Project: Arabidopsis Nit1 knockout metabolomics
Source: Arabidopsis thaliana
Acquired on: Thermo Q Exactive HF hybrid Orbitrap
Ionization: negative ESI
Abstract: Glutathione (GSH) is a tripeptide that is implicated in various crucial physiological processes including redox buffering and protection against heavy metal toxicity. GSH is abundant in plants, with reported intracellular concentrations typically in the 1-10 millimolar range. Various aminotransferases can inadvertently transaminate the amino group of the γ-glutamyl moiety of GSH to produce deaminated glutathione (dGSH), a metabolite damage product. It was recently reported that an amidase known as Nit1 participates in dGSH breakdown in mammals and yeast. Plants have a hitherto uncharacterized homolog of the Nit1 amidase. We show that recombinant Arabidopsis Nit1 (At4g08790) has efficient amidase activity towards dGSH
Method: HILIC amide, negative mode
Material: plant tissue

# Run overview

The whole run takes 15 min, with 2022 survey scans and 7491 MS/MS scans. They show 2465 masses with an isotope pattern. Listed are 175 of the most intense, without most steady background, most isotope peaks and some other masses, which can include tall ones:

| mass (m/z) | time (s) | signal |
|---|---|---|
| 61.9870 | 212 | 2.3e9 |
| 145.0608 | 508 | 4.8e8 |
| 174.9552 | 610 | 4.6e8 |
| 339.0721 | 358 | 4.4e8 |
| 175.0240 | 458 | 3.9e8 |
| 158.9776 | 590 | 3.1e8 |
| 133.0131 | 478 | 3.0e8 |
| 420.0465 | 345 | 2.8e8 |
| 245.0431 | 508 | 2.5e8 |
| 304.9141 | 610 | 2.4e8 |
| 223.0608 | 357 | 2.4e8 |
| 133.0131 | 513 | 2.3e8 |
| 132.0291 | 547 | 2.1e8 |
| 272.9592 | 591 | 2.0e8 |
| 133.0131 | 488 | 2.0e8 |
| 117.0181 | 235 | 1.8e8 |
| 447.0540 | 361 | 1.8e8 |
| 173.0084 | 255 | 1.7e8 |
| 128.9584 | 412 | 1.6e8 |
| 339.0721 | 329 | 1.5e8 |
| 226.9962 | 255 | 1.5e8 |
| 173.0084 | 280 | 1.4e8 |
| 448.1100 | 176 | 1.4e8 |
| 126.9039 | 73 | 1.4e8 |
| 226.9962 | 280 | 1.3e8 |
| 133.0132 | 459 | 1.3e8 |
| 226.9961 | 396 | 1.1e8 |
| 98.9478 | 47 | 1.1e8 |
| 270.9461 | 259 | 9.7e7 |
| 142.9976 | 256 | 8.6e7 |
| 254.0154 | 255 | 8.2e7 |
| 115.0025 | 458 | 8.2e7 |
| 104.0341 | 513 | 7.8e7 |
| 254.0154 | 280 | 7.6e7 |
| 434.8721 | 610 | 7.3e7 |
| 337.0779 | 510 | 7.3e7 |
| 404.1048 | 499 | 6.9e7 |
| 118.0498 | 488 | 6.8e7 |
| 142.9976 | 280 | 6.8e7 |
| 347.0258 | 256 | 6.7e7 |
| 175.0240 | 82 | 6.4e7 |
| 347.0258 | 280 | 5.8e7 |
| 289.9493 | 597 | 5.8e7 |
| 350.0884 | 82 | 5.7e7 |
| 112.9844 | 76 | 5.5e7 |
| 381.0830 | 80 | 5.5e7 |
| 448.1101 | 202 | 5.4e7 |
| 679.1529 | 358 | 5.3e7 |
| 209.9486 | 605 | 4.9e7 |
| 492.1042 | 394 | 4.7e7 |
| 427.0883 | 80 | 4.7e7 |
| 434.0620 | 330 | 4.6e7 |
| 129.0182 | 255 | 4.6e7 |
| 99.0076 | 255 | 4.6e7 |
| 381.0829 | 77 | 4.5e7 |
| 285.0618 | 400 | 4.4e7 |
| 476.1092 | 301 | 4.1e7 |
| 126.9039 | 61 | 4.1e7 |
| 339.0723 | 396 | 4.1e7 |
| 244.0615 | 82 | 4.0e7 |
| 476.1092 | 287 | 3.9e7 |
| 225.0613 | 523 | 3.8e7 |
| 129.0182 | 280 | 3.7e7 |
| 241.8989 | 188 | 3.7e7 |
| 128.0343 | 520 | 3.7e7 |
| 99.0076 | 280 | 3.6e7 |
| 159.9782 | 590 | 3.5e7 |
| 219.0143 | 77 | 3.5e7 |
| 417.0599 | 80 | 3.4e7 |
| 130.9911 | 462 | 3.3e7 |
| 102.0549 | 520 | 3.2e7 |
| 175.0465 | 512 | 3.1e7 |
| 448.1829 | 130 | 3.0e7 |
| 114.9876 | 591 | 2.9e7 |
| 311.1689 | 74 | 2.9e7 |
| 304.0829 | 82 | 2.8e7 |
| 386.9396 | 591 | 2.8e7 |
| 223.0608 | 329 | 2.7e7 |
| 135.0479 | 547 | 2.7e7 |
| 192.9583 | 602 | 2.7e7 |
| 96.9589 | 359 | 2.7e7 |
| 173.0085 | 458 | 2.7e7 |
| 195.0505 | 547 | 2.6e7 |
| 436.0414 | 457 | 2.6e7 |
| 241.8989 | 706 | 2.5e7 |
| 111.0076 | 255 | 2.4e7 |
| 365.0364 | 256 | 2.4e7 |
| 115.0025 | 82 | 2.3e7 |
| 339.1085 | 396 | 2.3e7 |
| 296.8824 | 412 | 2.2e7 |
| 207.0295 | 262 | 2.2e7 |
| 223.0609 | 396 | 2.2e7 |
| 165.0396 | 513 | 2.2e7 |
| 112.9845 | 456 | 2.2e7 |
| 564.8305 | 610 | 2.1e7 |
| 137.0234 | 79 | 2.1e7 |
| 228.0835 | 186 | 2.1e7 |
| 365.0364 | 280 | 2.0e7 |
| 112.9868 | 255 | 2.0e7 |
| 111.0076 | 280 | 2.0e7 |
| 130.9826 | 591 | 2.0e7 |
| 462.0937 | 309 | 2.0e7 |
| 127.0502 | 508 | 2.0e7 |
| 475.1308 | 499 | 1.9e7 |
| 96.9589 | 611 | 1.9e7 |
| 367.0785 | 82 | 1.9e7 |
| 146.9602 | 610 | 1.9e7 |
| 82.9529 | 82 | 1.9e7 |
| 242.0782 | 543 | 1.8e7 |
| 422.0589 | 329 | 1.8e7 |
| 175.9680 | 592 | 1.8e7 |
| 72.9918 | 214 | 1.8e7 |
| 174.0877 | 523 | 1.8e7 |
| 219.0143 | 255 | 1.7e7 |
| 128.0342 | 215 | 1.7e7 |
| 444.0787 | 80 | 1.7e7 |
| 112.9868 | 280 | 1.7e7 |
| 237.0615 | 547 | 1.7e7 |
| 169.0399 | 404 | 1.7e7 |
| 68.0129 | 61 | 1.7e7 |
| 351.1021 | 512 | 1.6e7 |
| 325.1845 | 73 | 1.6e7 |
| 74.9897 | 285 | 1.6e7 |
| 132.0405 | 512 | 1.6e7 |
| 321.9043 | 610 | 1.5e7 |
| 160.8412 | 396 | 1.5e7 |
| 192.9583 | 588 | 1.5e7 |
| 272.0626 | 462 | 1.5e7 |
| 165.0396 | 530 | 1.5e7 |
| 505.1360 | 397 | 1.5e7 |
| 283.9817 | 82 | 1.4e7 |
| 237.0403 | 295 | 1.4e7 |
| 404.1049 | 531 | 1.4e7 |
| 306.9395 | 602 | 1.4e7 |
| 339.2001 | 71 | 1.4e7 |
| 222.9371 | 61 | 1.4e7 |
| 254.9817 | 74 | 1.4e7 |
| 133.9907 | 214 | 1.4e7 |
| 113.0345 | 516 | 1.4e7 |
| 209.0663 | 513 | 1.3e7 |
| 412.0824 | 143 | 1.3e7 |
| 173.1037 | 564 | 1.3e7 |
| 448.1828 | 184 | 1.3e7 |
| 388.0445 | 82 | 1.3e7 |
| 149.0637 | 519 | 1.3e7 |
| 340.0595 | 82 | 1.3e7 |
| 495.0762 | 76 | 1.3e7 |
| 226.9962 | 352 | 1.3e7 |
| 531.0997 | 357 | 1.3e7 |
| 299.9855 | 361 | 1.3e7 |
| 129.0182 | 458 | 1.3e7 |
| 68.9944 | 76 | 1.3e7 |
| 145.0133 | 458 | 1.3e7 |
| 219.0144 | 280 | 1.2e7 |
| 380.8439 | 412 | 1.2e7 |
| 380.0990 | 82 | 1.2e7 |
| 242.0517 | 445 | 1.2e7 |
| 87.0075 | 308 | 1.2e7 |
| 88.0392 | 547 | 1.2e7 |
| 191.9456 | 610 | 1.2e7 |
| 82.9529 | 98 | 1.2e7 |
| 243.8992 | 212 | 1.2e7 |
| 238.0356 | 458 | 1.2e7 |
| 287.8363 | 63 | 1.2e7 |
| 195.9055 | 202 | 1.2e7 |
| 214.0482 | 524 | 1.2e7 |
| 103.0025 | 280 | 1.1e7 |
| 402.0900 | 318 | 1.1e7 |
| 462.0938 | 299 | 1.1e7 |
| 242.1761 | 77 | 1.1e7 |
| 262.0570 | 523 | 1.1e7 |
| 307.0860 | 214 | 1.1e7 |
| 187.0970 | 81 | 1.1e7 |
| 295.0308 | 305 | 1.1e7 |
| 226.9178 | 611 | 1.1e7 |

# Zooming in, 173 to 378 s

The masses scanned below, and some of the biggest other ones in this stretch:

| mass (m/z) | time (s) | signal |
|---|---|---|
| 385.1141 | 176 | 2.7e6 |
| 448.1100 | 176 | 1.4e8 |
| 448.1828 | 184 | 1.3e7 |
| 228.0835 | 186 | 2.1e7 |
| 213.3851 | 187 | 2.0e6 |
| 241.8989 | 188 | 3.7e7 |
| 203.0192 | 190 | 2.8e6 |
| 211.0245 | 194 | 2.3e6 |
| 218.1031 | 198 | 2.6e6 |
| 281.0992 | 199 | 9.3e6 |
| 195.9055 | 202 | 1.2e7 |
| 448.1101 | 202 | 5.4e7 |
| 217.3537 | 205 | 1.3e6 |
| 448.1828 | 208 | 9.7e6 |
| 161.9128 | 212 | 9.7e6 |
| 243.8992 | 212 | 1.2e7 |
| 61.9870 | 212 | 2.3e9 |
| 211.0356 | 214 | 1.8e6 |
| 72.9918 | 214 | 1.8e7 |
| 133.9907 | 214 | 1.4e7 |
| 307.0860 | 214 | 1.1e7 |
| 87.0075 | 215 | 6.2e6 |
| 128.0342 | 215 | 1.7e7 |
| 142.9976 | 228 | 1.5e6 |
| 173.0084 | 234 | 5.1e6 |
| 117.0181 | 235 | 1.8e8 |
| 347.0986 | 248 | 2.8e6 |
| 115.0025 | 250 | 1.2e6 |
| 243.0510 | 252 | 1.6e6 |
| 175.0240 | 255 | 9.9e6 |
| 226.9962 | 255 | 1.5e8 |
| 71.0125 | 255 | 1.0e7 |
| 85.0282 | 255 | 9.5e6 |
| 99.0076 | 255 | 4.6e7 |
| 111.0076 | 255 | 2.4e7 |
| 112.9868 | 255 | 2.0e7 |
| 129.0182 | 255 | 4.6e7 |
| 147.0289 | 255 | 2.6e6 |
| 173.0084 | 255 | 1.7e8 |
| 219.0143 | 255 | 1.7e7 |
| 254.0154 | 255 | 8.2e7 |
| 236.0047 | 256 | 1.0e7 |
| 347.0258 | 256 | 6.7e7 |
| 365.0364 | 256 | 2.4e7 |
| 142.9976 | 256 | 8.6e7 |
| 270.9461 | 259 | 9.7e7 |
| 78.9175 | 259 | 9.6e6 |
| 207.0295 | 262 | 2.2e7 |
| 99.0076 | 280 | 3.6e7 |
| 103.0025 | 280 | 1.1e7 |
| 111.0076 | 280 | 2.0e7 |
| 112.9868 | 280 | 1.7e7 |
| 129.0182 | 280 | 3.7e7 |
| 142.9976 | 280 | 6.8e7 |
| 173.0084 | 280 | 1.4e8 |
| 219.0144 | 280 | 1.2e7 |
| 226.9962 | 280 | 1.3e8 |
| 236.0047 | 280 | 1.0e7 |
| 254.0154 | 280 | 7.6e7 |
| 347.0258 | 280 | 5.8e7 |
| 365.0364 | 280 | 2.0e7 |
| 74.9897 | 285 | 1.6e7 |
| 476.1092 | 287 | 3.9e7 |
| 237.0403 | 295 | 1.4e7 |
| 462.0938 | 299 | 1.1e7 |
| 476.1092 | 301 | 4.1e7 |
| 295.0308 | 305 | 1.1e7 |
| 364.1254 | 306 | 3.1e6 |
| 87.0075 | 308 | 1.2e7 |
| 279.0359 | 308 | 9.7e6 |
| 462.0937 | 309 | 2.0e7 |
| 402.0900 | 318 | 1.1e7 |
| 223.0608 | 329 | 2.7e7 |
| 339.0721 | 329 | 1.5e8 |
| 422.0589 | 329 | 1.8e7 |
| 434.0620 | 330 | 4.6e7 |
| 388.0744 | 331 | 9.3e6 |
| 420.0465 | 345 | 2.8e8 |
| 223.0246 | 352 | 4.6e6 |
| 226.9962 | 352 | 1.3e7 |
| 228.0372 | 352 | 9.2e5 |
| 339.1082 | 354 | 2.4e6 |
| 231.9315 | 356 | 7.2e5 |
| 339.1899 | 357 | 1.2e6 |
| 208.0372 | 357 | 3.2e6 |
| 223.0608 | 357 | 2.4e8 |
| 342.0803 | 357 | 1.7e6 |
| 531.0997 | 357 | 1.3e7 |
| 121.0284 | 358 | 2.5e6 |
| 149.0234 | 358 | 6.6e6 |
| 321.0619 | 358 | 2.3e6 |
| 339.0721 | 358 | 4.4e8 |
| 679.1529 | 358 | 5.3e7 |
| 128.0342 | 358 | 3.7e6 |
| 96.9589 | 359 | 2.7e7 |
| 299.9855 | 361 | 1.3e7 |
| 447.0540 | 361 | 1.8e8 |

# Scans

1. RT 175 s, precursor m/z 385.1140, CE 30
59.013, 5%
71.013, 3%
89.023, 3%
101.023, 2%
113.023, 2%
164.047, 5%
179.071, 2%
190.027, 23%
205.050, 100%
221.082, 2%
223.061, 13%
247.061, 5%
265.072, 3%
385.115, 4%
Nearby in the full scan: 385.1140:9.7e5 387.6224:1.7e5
Assigned ions: 247.061 C13H11O5-, 223.061 C11H11O5-, 205.050 C11H9O4-, 59.013 C2H3O2-. Ion C17H21O10-, likely [M-H]- of C17H22O10; structure open. Class: Cinnamic acids and derivatives.
Ranked candidates for C17H22O10 [M-H]-:
  0.22 Sinapoylhexoside, COc1cc(C=CC(=O)OC2OC(CO)C(O)C(O)C2O)cc(OC)c1O
  0.12 COc1cc(C=CC(=O)OC2C(O)OC(CO)C(O)C2O)cc(OC)c1O (in silico)
  0.04 COc1cc(C=CC(=O)OC2C(O)C(O)OC(CO)C2O)cc(OC)c1O
  0.03 COc1cc(C=CC(=O)OCC2OC(O)C(O)C(O)C2O)cc(OC)c1O
  0.59 other

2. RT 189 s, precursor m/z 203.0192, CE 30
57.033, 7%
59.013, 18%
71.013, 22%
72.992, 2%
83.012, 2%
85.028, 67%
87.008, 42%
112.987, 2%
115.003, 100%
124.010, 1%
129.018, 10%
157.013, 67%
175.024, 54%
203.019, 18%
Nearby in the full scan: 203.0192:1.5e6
Composition C7H7O7-; not identified further.

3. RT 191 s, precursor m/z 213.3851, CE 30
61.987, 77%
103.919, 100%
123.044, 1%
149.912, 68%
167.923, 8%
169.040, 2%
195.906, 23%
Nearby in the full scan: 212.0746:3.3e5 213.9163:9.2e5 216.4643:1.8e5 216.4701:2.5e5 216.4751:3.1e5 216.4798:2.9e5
Reads as inorganic or metal-containing ion.

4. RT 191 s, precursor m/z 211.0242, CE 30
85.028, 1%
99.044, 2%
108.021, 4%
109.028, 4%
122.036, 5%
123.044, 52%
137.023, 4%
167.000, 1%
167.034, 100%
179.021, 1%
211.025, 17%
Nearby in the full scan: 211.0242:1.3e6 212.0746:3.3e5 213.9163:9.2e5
Fragment formulas: 167.034 C8H7O4-, 123.044 C7H7O2-. Ion C9H7O6-, likely [M-H]- of C9H8O6; structure open. Class: Benzene and substituted derivatives.
Ranked candidates for C9H8O6 [M-H]-:
  0.35 4-(carboxymethyl)-2,5-dihydroxybenzoic acid, O=C(O)Cc1cc(O)c(C(=O)O)cc1O
  0.06 O=C(O)C(C(=O)O)c1ccc(O)c(O)c1 (in silico)
  0.05 2-(carboxymethyl)-4,5-dihydroxybenzoic acid, O=C(O)Cc1cc(O)c(O)cc1C(=O)O
  0.54 other

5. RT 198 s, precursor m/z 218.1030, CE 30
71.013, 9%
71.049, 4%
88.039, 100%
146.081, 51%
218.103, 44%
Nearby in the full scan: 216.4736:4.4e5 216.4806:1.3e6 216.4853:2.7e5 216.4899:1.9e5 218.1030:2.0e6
Fragments: 146.081 C6H12NO3-, 88.039 C3H6NO2-, 71.049 C4H7O-, 71.013 C3H3O2-. Best structure, with high confidence: pantothenic acid, CC(C)(CO)C(O)C(=O)NCCC(=O)O (C9H17NO5, [M-H]-). Class: Organooxygen compounds.
Ranked candidates for C9H17NO5 [M-H]-:
  0.97 pantothenic acid, CC(C)(CO)C(O)C(=O)NCCC(=O)O
  0.03 other

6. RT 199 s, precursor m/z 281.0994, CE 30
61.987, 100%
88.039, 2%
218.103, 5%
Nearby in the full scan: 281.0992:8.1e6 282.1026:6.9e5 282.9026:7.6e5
Comes out with scan 5, and the two masses fit one molecule, C9H17NO5, as [M-H]- there and [M+NO3]- here. So this ion is probably C9H17N2O8-.

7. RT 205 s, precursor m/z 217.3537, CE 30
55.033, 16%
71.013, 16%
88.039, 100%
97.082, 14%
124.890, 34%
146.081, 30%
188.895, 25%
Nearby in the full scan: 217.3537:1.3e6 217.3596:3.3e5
No confident match or formula.

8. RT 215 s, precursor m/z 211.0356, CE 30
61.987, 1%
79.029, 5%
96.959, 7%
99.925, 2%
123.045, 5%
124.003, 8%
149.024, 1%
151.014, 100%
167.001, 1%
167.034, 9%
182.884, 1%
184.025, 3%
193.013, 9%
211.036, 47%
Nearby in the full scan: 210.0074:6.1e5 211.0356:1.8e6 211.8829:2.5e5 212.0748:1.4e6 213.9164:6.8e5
Assigned ions: 123.045 C7H7O2-, 79.029 C4H3N2-. Composition C8H7N2O5-; not identified further.

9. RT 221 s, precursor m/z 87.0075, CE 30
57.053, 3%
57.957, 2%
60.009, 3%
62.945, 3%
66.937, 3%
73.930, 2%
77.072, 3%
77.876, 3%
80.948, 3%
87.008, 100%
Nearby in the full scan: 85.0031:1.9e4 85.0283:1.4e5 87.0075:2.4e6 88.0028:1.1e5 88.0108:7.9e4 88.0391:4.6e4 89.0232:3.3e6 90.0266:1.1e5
Reads as inorganic or metal-containing ion.

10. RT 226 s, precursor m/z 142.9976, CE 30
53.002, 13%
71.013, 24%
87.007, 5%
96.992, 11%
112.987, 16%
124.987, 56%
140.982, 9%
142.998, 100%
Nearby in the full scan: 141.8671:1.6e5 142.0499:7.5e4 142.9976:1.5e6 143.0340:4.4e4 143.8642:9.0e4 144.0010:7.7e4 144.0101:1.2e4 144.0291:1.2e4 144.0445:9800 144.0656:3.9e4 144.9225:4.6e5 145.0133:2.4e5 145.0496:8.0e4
Composition C5H3O5-; not identified further.

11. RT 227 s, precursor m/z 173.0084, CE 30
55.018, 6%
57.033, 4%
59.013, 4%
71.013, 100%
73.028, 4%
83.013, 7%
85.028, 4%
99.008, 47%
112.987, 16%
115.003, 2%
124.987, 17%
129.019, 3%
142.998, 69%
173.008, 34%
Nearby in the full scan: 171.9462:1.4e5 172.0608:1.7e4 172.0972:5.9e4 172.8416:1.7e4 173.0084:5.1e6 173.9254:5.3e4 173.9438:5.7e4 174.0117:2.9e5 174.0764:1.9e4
Level 2: Dehydroascorbic acid | C6H6O6 | [M-H]- | C1(=O)OC(C(O)CO)C(=O)C1=O. Class: Organoheterocyclic compounds > Lactones.

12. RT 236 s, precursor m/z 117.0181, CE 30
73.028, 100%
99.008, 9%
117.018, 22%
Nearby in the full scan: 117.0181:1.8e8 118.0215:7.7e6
Fragment formulas: 99.008 C4H3O3-, 73.028 C3H5O2-. Composition C4H5O4-; not identified further.

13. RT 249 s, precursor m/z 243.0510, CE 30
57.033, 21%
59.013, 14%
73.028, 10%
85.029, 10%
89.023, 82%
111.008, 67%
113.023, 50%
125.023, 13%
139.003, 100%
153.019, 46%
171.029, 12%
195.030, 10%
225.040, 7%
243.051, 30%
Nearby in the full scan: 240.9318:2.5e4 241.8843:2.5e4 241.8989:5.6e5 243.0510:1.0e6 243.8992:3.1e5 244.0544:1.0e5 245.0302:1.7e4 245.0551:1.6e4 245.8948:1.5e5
Ion C10H11O7-, likely [M-H]- of C10H12O7; structure open.

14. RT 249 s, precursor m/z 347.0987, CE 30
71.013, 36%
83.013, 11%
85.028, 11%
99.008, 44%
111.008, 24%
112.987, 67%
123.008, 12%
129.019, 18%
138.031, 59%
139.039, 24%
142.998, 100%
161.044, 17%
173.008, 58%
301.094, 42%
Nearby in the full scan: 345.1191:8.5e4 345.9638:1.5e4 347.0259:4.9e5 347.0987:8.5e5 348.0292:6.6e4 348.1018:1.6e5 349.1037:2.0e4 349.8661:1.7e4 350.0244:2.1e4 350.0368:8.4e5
Peaks explained: 142.998 C5H3O5-, 112.987 C4HO4-. Composition C14H19O10-; not identified further. Class: Organooxygen compounds.

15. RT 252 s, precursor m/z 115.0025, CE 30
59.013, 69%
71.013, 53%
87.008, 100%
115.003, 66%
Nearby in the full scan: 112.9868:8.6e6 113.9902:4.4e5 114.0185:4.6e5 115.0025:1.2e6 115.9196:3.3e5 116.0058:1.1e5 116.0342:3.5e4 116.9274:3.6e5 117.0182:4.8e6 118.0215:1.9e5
Composition C4H3O4-; not identified further.

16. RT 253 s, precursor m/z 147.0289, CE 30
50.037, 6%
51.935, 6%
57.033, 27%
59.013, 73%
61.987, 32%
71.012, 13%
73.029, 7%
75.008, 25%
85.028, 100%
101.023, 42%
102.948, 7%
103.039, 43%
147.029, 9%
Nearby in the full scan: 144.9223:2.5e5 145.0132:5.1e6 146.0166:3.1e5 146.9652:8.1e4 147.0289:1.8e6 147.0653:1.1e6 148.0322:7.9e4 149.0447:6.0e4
Composition C5H7O5-; not identified further.

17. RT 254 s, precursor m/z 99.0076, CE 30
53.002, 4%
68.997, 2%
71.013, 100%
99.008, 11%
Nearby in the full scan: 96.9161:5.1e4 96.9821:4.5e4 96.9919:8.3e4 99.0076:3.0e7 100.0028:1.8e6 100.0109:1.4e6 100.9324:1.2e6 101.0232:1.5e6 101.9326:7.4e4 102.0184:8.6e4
Composition C4H3O3-; not identified further.

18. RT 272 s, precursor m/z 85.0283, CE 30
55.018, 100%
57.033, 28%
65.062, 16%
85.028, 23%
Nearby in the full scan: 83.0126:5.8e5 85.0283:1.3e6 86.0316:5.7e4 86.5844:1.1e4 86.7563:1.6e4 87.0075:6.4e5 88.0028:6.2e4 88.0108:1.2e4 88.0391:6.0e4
Ion C4H5O2-, likely [M-H]- of C4H6O2; structure open.
Ranked candidates for C4H6O2 [M-H]-:
  0.07 Cyclopropane carboxylic acid, O=C(O)C1CC1
  0.03 3-methyl-2H-oxet-4-ol, CC1=C(O)OC1
  0.90 other

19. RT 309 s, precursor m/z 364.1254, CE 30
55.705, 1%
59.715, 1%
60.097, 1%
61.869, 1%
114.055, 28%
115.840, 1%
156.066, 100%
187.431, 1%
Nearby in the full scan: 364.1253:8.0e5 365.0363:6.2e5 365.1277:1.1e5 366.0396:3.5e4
Composition C14H22NO10-; not identified further.

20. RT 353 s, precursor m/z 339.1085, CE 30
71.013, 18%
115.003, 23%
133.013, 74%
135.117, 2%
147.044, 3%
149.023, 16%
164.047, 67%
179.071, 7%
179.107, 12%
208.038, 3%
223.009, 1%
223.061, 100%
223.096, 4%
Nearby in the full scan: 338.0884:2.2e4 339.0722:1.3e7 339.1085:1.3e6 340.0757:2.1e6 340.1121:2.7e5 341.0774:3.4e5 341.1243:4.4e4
Ion C16H19O8-, likely [M-H]- of C16H20O8; structure open. The spectrum may be mixed.

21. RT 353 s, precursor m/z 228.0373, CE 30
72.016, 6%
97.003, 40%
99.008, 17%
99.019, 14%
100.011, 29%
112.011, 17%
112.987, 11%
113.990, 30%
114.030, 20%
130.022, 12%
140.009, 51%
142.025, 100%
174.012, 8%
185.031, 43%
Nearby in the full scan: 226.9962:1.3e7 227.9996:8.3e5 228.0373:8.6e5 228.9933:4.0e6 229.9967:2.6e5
Best ion formula, uncertain: C6H6N5O5-. The spectrum may be mixed.

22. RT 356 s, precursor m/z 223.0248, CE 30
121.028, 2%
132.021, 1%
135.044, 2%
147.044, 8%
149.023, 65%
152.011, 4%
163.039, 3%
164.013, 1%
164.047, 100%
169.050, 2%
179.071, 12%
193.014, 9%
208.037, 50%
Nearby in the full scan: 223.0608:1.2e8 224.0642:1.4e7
Ion C10H7O6-, likely [M-H]- of C10H8O6; structure open. Some main peaks are unassigned, so the spectrum may be mixed. The spectrum may be mixed.

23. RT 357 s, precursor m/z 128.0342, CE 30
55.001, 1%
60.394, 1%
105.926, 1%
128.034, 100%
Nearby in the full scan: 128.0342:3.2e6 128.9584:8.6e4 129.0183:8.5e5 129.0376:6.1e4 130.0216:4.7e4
Composition C5H6NO3-; not identified further. A better scan would help confirm this.

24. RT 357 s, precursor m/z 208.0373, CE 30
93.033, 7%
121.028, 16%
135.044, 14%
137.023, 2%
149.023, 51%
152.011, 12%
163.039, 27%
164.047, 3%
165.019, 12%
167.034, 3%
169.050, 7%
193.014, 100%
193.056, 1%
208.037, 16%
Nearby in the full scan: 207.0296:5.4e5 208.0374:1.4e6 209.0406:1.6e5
Formula candidates: C6H11NO5P-, score 0.56. If right, neutral C6H12NO5P, [M-H]-.

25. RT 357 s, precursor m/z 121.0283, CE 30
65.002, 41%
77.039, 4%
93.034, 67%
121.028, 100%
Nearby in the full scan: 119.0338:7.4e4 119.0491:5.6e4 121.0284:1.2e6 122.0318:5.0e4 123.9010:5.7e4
Best ion formula, uncertain: C7H5O2-. A better scan would help confirm this.

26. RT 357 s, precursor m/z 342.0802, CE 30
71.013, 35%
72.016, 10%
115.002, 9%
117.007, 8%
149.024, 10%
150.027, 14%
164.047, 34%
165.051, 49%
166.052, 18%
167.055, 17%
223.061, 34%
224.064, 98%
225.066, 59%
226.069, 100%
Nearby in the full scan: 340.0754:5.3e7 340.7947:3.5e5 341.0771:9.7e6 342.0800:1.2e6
No confident match or formula.

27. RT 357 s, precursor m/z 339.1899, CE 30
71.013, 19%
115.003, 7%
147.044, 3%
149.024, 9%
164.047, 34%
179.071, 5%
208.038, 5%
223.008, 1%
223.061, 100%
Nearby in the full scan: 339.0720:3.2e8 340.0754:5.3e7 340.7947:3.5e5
Formula candidates: C17H27N2O5-, score 0.19. The spectrum may be mixed.

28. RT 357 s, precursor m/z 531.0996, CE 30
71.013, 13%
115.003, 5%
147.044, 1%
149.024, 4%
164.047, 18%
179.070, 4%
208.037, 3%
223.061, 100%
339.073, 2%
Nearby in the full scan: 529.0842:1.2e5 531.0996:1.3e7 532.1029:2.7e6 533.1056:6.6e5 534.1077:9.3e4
Formula candidates: C21H23O16-, score 0.71; C22H27O11S2-, score 0.09. If right, neutral C21H24O16, [M-H]-. Assuming C21H23O16-: fragment formulas: 223.061 C11H11O5-, 115.003 C4H3O4-, 71.013 C3H3O2-.

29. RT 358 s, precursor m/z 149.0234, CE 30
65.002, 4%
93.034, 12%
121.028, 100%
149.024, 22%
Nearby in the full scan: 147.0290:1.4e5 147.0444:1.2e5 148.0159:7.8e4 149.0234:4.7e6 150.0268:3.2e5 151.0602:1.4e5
Best ion formula, uncertain: C8H5O3-.

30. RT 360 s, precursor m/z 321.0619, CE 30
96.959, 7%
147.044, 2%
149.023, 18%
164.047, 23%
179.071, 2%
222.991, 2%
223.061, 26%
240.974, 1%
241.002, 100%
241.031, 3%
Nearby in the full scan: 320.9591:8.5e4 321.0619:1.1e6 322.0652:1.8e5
Fragment formulas: 223.061 C11H11O5-, 149.023 C8H5O3-. Ion C15H13O8-, likely [M-H]- of C15H14O8; structure open. Some main peaks are unassigned, so the spectrum may be mixed.

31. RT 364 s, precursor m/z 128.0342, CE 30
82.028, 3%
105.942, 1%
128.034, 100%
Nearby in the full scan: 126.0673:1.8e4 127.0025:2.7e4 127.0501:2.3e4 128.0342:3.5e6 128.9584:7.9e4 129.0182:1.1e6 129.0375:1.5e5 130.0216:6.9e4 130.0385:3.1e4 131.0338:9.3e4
Composition C5H6NO3-; not identified further. Class: Carboxylic acids and derivatives. A better scan would help confirm this.

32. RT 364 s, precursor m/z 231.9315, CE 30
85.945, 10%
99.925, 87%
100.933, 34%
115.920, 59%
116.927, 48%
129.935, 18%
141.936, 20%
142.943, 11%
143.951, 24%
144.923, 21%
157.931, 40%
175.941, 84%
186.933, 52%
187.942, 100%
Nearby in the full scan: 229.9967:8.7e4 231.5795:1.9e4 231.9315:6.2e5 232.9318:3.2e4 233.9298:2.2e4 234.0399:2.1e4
Reads as inorganic or metal-containing ion.

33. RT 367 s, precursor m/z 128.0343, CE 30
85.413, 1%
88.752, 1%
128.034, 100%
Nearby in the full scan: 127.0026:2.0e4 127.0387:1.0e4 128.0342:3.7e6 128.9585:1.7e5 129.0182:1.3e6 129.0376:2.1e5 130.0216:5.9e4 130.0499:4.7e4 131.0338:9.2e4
Best ion formula, uncertain: C5H6NO3-. A better scan would help confirm this.

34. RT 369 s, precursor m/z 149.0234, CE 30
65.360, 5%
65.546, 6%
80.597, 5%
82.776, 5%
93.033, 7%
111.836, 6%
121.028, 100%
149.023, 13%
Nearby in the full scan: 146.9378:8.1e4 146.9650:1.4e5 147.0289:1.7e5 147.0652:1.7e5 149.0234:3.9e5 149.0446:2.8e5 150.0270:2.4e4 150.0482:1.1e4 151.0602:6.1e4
Best ion formula, uncertain: C8H5O3-.

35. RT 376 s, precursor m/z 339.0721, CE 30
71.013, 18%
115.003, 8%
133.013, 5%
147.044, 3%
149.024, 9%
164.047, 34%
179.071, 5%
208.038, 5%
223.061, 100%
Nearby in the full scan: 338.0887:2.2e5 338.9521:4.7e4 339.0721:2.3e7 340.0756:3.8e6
C15H16O9, seen as [M-H]-. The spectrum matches Sinapoyl malate, COc1cc(C=CC(=O)OC(CC(=O)O)C(=O)O)cc(OC)c1O (MSI level 2). Belongs to Phenylpropanoids and polyketides / Cinnamic acids and derivatives.

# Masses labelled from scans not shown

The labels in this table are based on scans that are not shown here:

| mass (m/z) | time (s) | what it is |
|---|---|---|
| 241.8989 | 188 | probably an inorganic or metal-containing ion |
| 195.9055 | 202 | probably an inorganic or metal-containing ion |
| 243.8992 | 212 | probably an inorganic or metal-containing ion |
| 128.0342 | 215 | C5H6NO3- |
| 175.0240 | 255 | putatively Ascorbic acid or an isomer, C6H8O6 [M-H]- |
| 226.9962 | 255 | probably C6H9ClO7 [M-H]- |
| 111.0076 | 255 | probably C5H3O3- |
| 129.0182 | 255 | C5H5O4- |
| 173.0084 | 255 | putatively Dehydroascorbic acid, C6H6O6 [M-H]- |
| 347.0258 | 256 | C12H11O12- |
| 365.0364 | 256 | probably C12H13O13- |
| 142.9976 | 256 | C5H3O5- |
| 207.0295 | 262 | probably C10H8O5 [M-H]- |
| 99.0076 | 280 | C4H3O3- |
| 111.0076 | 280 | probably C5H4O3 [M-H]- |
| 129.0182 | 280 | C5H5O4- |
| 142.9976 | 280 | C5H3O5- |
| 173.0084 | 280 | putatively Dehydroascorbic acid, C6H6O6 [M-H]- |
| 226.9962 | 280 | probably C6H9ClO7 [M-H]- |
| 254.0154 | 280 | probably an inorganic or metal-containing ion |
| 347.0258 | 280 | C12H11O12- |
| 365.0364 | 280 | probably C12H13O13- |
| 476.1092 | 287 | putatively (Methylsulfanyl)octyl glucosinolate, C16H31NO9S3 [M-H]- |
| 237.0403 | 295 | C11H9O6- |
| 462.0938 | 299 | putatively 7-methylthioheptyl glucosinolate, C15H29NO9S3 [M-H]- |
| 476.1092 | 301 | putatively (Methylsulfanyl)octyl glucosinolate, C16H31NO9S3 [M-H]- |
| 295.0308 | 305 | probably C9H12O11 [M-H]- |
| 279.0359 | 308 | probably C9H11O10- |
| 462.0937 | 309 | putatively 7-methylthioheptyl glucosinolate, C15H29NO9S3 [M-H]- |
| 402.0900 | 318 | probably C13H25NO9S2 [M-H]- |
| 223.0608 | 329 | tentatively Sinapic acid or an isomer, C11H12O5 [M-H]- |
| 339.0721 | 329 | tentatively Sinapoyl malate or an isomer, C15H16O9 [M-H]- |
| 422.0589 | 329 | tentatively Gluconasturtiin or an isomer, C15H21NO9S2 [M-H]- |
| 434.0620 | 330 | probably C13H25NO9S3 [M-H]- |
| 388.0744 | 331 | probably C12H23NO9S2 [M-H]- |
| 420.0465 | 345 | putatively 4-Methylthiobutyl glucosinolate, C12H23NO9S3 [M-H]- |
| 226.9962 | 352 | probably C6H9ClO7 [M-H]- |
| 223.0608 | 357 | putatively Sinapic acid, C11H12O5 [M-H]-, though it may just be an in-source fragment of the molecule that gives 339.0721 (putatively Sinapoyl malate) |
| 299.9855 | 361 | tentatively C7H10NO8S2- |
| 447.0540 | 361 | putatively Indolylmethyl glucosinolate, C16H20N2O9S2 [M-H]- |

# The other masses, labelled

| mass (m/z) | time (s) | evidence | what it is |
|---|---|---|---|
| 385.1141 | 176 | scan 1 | probably C17H22O10 [M-H]- |
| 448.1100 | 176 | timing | probably [M+NO3]- of the molecule that gives 385.1141 (C17H22O10) |
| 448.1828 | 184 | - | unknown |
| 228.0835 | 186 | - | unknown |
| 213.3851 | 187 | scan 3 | probably an inorganic or metal-containing ion |
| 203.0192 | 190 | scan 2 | C7H7O7- |
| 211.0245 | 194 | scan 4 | probably C9H8O6 [M-H]- |
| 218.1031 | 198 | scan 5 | pantothenic acid, C9H17NO5 [M-H]- |
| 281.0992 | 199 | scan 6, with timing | probably [M+NO3]- of the molecule that gives 218.1031 (pantothenic acid) |
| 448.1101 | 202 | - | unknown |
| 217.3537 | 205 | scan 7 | unknown |
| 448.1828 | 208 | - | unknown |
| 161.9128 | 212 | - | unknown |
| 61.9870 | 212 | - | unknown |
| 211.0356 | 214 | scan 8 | C8H7N2O5- |
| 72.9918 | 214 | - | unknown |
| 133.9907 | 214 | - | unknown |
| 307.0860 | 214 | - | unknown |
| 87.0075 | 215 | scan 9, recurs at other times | probably an inorganic or metal-containing ion (perhaps background, or a peak's tail) |
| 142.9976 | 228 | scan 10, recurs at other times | C5H3O5- (perhaps background, or a peak's tail) |
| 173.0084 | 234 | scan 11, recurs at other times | putatively Dehydroascorbic acid, C6H6O6 [M-H]- (perhaps background, or a peak's tail) |
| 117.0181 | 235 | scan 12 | C4H5O4- |
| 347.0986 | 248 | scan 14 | C14H19O10- |
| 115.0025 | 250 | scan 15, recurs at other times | C4H3O4- (perhaps background, or a peak's tail) |
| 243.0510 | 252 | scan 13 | probably C10H12O7 [M-H]- |
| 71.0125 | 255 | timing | probably an in-source fragment of the molecule that gives 99.0076 (C4H3O3-) |
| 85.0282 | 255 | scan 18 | probably C4H6O2 [M-H]- |
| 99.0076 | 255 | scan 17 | C4H3O3- |
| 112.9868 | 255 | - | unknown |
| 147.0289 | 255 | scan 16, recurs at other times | C5H7O5- (perhaps background, or a peak's tail) |
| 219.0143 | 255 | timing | probably [M+HCOO]- of the molecule that gives 173.0084 (putatively Dehydroascorbic acid) |
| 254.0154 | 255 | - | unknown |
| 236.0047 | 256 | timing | probably [M+NO3]- of the molecule that gives 173.0084 (putatively Dehydroascorbic acid) |
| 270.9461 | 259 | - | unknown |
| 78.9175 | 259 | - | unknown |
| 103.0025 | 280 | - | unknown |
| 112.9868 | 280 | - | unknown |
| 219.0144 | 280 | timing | probably [M+HCOO]- of the molecule that gives 173.0084 (putatively Dehydroascorbic acid) |
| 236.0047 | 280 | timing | probably [M+NO3]- of the molecule that gives 173.0084 (putatively Dehydroascorbic acid) |
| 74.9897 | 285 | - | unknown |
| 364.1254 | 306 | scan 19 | C14H22NO10- |
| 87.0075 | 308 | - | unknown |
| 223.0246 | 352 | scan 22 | probably C10H8O6 [M-H]- (the spectrum may be mixed) |
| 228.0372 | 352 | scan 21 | tentatively C6H6N5O5- (the spectrum may be mixed) |
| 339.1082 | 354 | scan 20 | probably C16H20O8 [M-H]- (the spectrum may be mixed) |
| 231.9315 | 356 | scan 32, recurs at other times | probably an inorganic or metal-containing ion (perhaps background, or a peak's tail) |
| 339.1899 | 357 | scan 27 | unknown |
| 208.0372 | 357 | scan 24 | unknown |
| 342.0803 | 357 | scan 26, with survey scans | probably an isotope peak of 339.0721 |
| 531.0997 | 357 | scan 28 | unknown |
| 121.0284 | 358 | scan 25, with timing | C7H5O2-, probably an in-source fragment of the molecule that gives 149.0234 (tentatively C8H5O3-) |
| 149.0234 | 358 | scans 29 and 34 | tentatively C8H5O3- |
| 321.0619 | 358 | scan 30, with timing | probably [M-H-H2O]- of the molecule that gives 339.0721 (putatively Sinapoyl malate) |
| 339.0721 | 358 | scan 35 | putatively Sinapoyl malate, C15H16O9 [M-H]- |
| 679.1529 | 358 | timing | probably [2M-H]- of the molecule that gives 339.0721 (putatively Sinapoyl malate) |
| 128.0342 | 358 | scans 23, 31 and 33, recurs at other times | probably C5H6NO3- (perhaps background, or a peak's tail) |
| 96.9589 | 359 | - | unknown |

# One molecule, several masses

- At 176 s, 2 masses probably come from one molecule, C17H22O10: 385.1141 [M-H]- and 448.1100 [M+NO3]-.
- At 198 s, 2 masses probably come from one molecule, pantothenic acid (C9H17NO5): 218.1031 [M-H]- and 281.0992 [M+NO3]-.
- At 255 s, 3 masses probably come from one molecule, putatively Dehydroascorbic acid (C6H6O6): 173.0084 [M-H]-, 219.0143 [M+HCOO]- and 236.0047 [M+NO3]-.
- At 280 s, 3 masses probably come from one molecule, putatively Dehydroascorbic acid (C6H6O6): 173.0084 [M-H]-, 219.0144 [M+HCOO]- and 236.0047 [M+NO3]-.
- At 358 s, 3 masses probably come from one molecule, putatively Sinapoyl malate (C15H16O9): 339.0721 [M-H]-, 321.0619 [M-H-H2O]- and 679.1529 [2M-H]-.